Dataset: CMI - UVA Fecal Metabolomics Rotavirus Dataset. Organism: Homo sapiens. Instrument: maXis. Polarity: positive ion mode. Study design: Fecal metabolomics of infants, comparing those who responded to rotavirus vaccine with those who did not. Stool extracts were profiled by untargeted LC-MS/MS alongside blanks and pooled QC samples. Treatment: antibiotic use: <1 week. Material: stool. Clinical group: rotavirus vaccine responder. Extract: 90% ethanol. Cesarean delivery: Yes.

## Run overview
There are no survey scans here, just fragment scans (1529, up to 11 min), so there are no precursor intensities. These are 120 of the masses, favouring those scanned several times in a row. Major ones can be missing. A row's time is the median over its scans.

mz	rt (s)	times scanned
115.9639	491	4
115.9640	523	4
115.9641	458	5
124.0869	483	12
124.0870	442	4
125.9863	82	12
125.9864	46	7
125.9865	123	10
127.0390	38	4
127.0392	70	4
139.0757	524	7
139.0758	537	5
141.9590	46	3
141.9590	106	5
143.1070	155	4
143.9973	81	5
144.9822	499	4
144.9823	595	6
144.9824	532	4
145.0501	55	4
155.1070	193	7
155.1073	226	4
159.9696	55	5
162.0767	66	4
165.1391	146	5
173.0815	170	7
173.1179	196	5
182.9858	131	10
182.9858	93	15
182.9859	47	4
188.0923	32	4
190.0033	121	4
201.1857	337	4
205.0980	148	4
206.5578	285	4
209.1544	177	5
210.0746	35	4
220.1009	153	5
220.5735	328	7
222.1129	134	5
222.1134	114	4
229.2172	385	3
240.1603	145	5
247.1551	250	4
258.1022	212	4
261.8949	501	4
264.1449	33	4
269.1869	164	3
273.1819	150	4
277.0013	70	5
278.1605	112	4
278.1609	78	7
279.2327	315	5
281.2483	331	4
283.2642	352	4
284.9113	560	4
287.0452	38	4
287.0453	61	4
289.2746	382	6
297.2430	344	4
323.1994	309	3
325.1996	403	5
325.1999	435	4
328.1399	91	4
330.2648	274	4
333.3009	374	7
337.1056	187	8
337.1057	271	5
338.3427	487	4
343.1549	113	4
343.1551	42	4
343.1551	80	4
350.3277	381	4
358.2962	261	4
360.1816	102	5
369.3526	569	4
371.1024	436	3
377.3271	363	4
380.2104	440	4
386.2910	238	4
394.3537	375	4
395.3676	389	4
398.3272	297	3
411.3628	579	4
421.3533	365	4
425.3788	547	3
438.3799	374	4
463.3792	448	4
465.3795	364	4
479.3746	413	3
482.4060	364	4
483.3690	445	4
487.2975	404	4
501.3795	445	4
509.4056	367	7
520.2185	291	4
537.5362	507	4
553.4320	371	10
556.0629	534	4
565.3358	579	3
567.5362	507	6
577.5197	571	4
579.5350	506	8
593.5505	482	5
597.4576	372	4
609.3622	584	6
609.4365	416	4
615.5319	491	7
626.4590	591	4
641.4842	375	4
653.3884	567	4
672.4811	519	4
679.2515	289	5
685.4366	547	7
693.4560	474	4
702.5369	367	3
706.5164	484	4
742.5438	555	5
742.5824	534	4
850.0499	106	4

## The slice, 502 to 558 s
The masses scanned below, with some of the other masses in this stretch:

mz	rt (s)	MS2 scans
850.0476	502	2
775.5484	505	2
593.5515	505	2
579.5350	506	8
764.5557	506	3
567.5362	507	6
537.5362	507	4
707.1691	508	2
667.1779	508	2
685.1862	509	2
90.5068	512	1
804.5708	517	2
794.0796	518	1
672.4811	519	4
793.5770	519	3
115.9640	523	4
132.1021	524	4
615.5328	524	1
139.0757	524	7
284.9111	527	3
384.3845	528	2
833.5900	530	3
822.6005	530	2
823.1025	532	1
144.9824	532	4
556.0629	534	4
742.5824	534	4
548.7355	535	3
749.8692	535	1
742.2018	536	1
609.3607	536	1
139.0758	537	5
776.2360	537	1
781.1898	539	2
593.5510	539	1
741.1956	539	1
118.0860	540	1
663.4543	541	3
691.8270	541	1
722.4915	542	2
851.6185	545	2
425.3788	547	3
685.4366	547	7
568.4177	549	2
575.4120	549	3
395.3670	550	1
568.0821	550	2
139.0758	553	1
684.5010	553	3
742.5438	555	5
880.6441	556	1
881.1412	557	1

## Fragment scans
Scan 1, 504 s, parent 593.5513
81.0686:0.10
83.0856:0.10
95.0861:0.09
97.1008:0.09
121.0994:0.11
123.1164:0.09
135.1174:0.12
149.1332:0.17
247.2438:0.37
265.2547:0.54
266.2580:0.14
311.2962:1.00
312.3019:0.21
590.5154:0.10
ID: Best ion formula, uncertain: C38H73O4+. A better scan would help confirm this.

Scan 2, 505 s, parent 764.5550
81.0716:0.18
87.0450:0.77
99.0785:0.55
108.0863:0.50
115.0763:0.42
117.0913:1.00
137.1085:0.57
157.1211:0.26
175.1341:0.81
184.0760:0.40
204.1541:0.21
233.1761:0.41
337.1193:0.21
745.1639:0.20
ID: Fragments with one fitting formula: 117.0913 C6H13O2+.

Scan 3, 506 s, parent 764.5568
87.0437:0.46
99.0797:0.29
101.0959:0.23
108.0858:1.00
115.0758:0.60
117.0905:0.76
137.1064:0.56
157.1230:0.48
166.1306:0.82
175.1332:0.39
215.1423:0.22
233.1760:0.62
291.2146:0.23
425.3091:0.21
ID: Fragments with one fitting formula: 157.1230 C9H17O2+, 115.0758 C6H11O2+, 87.0437 C4H7O2+.

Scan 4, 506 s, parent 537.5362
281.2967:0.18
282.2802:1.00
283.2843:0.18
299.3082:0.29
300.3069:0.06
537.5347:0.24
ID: Tentatively N-[2-(hexadecanoylamino)ethyl]hexadecanamide, CCCCCCCCCCCCCCCC(=O)NCCNC(=O)CCCCCCCCCCCCCCC or a related isomer (C34H68N2O2, [M+H]+). Class: Fatty Acyls. A better scan would help confirm this.
Annotated peaks: 537.5347 = precursor; 282.2802 = C18H36NO+; 281.2967 = C18H37N2+

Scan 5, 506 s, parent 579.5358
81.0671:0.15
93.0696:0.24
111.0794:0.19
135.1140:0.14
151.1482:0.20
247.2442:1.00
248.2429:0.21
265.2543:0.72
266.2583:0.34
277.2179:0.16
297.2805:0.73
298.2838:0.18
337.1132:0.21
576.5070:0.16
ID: Best ion formula, uncertain: C37H71O4+.

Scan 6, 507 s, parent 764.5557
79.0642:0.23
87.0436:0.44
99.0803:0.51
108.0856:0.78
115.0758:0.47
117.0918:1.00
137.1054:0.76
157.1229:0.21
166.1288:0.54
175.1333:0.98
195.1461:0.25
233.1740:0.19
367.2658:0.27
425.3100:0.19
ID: Fragments with one fitting formula: 157.1229 C9H17O2+, 117.0918 C6H13O2+, 115.0758 C6H11O2+, 99.0803 C6H11O+, 87.0436 C4H7O2+.

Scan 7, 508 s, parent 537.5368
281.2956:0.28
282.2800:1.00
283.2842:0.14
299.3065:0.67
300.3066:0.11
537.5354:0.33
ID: Tentatively N-[2-(hexadecanoylamino)ethyl]hexadecanamide, CCCCCCCCCCCCCCCC(=O)NCCNC(=O)CCCCCCCCCCCCCCC or a related isomer (C34H68N2O2, [M+H]+). Class: Fatty Acyls.
Annotated peaks: 537.5354 = precursor; 299.3065 = C18H39N2O+; 282.2800 = C18H36NO+; 281.2956 = C18H37N2+

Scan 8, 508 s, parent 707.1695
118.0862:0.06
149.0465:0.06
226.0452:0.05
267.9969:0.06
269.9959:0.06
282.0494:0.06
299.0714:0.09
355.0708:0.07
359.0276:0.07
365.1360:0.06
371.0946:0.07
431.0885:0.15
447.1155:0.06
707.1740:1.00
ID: Fragments with one fitting formula: 118.0862 C5H12NO2+.

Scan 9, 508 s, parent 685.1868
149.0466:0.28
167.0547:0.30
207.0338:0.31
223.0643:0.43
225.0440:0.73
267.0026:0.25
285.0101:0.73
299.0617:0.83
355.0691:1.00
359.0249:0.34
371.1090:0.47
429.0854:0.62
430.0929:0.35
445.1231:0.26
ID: Likely siloxane background ion. A better scan would help confirm this.

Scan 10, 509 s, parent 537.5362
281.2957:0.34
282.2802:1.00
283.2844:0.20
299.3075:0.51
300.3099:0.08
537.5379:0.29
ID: Tentatively N-[2-(hexadecanoylamino)ethyl]hexadecanamide, CCCCCCCCCCCCCCCC(=O)NCCNC(=O)CCCCCCCCCCCCCCC or a related isomer (C34H68N2O2, [M+H]+). Class: Fatty Acyls.
Annotated peaks: 537.5379 = precursor; 282.2802 = C18H36NO+; 281.2957 = C18H37N2+

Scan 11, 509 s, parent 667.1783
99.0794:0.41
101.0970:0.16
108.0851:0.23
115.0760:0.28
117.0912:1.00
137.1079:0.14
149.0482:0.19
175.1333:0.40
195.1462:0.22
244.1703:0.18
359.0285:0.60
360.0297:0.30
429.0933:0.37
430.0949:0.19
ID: Likely siloxane background ion. A better scan would help confirm this.

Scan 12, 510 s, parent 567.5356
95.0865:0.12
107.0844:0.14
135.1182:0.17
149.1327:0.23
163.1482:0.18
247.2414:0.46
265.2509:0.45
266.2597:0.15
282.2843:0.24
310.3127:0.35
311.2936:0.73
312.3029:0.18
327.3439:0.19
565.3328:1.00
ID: Best ion formula, uncertain: C36H71O4+. A better scan would help confirm this.

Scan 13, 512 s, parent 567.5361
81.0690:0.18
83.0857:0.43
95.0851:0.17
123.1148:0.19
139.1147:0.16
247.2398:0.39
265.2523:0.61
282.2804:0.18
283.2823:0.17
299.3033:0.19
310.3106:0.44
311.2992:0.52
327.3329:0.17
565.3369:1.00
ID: Best ion formula, uncertain: C36H71O4+. Some main peaks are unassigned, so the spectrum may be mixed.

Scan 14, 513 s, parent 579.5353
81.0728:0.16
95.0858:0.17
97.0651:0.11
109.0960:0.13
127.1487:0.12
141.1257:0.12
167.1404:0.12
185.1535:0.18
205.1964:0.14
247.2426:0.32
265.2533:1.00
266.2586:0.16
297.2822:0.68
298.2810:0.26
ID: Best ion formula, uncertain: C37H71O4+.

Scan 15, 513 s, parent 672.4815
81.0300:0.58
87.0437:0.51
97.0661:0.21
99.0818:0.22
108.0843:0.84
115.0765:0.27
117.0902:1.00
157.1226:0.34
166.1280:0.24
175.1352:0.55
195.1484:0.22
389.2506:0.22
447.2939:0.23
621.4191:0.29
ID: Fragments with one fitting formula: 157.1226 C9H17O2+, 87.0437 C4H7O2+.

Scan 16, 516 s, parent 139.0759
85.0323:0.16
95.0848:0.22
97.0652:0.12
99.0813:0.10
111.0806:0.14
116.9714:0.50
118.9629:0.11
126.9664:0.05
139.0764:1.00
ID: Best ion formula, uncertain: C8H11O2+. A better scan would help confirm this.

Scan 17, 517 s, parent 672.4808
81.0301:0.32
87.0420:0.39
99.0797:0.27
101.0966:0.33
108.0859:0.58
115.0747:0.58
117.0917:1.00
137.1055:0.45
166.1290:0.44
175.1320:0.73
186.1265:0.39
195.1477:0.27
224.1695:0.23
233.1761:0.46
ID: Fragments with one fitting formula: 117.0917 C6H13O2+, 101.0966 C6H13O+.

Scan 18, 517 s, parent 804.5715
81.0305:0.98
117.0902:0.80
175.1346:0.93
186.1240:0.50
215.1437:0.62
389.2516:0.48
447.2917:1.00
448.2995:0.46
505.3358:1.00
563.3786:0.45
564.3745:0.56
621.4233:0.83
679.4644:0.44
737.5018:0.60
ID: Not annotated.

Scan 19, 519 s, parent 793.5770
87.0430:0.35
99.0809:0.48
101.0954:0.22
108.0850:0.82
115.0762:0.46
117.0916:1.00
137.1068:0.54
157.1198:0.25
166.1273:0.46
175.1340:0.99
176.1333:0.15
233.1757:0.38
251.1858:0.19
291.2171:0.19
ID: Fragments with one fitting formula: 117.0916 C6H13O2+, 115.0762 C6H11O2+, 99.0809 C6H11O+.

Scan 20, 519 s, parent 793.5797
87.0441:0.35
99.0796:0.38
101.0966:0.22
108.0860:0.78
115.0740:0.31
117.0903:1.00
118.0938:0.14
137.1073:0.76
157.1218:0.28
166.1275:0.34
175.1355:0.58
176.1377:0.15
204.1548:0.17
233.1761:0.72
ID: Fragments with one fitting formula: 137.1073 C8H13N2+, 101.0966 C6H13O+, 87.0441 C4H7O2+.

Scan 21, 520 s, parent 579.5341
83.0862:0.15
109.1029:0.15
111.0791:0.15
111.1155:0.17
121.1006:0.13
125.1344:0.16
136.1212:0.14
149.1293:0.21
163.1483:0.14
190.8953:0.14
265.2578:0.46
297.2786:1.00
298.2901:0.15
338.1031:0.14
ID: Best ion formula, uncertain: C37H71O4+. Some main peaks are unassigned, so the spectrum may be mixed.

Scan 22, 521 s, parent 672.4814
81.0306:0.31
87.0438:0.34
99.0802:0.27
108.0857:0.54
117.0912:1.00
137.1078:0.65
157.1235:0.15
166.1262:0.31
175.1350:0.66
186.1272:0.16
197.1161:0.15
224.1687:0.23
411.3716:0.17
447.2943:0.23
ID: Fragments with one fitting formula: 137.1078 C8H13N2+, 117.0912 C6H13O2+, 87.0438 C4H7O2+.

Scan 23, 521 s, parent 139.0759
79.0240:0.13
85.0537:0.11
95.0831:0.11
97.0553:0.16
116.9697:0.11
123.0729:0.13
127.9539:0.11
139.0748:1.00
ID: Best ion formula, uncertain: C8H11O2+. A better scan would help confirm this.

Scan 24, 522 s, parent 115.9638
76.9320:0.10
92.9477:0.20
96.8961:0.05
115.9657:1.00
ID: Likely inorganic or metal-containing ion. A better scan would help confirm this.

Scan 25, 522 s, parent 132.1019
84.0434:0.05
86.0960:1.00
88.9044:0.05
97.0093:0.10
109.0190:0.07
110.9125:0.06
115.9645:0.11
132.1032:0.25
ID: Tentatively Leucine, CC(C)CC(N)C(=O)O or a related isomer (C6H13NO2, [M+H]+). Class: Carboxylic acids and derivatives.
Annotated peaks: 132.1032 = precursor; 86.0960 = C5H12N+ (loss of CH2O2)

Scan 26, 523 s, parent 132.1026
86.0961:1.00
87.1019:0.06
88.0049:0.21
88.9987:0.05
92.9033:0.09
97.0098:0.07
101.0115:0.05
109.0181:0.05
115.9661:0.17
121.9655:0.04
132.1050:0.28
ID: Tentatively Leucine, CC(C)CC(N)C(=O)O or a related isomer (C6H13NO2, [M+H]+). Class: Carboxylic acids and derivatives.
Annotated peaks: 86.0961 = C5H12N+ (loss of CH2O2)

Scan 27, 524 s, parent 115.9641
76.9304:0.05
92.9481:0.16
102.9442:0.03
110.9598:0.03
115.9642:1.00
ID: Likely inorganic or metal-containing ion.

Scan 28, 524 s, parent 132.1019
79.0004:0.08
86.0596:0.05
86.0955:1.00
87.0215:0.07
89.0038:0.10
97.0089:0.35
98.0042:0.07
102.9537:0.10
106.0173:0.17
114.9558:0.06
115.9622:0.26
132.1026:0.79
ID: The ion is C6H14NO2+. A better scan would help confirm this.

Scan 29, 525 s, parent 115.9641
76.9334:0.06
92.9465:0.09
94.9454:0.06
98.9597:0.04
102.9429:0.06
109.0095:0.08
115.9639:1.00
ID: Likely inorganic or metal-containing ion.

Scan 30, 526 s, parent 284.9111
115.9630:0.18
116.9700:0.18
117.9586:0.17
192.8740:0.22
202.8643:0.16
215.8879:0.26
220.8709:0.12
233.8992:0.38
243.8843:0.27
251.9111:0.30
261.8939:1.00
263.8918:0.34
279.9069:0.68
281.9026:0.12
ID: Likely inorganic or metal-containing ion.

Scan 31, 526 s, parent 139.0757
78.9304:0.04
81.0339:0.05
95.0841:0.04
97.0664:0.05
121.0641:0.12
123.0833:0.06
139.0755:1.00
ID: C8H11O2+; most likely C8H10O2 as [M+H]+. No structure assigned.

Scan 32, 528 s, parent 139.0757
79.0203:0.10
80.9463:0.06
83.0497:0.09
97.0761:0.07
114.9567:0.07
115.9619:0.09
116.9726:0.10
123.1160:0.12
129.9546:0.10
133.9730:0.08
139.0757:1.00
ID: C8H11O2+; most likely C8H10O2 as [M+H]+. No structure assigned.

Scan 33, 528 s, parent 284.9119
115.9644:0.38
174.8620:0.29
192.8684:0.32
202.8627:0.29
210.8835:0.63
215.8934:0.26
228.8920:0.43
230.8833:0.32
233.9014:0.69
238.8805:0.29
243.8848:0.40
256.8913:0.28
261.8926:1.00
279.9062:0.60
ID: Likely inorganic or metal-containing ion.

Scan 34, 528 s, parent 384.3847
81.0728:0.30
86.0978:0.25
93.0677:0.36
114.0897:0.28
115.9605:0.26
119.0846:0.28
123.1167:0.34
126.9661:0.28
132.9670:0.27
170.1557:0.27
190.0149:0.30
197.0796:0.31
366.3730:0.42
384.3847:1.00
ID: The ion is C24H50NO2+. Some main peaks are unassigned, so the spectrum may be mixed.

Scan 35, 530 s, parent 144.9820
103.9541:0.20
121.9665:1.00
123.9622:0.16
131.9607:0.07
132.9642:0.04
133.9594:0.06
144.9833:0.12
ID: Likely inorganic or metal-containing ion.

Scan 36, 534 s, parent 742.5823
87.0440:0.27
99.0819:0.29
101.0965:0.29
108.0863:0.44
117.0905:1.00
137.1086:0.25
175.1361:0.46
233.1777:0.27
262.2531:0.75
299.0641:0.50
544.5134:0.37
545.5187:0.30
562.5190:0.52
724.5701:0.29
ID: C42H80NO9+; most likely C42H79NO9 as [M+H]+. No structure assigned. Class: Sphingolipids.
Annotated peaks: 724.5701 = C42H78NO8+ (loss of H2O); 562.5190 = C36H68NO3+; 545.5187 = C36H67NO2+•; 262.2531 = C18H32N+; 233.1777 = C15H23NO+•; 175.1361 = C12H17N+•; 117.0905 = C6H13O2+; 101.0965 = C6H13O+; 87.0440 = C4H7O2+

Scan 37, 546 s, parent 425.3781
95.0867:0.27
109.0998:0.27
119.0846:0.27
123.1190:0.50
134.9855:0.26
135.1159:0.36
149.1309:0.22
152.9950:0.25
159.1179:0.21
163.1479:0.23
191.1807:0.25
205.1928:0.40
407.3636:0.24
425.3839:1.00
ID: Fragments with one fitting formula: 163.1479 C12H19+.

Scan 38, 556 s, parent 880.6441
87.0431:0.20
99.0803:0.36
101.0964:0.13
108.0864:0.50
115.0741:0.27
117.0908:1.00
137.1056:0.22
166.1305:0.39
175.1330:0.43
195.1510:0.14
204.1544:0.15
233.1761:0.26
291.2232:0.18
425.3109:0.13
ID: Fragments with one fitting formula: 101.0964 C6H13O+.

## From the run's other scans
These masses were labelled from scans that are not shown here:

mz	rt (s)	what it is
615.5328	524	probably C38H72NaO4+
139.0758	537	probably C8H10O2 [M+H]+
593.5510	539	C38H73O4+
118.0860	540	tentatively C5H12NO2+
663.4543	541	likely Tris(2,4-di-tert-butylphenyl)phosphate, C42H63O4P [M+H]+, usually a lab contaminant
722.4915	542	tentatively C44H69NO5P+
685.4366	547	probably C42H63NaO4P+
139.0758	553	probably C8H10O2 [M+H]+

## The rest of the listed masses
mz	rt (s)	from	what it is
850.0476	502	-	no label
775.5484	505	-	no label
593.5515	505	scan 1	tentatively C38H73O4+
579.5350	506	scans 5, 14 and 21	tentatively C37H71O4+
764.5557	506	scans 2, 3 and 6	no label
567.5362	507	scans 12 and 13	tentatively C36H71O4+
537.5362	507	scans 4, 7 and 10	tentatively N-[2-(hexadecanoylamino)ethyl]hexadecanamide or an isomer, C34H68N2O2 [M+H]+, usually a lab contaminant
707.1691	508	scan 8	no label
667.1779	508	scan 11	probably a siloxane background ion
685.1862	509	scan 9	probably a siloxane background ion
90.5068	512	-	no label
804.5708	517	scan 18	no label
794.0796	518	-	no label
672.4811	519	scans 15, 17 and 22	no label
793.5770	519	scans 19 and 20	no label
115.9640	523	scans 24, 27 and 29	probably an inorganic or metal-containing ion
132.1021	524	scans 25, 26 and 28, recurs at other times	tentatively Leucine or an isomer, C6H13NO2 [M+H]+ (perhaps background, or a peak's tail)
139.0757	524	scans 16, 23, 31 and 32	probably C8H10O2 [M+H]+
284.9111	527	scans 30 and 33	probably an inorganic or metal-containing ion
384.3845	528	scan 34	probably C24H50NO2+ (the spectrum may be mixed)
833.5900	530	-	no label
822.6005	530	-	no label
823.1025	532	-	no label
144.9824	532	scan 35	probably an inorganic or metal-containing ion
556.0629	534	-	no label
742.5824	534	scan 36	probably C42H79NO9 [M+H]+
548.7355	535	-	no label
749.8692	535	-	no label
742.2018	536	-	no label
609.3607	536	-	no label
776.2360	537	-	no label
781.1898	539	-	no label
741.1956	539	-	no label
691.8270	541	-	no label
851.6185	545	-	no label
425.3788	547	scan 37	no label
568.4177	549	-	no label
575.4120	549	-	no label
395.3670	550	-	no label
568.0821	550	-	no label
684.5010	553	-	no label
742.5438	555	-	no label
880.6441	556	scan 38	no label
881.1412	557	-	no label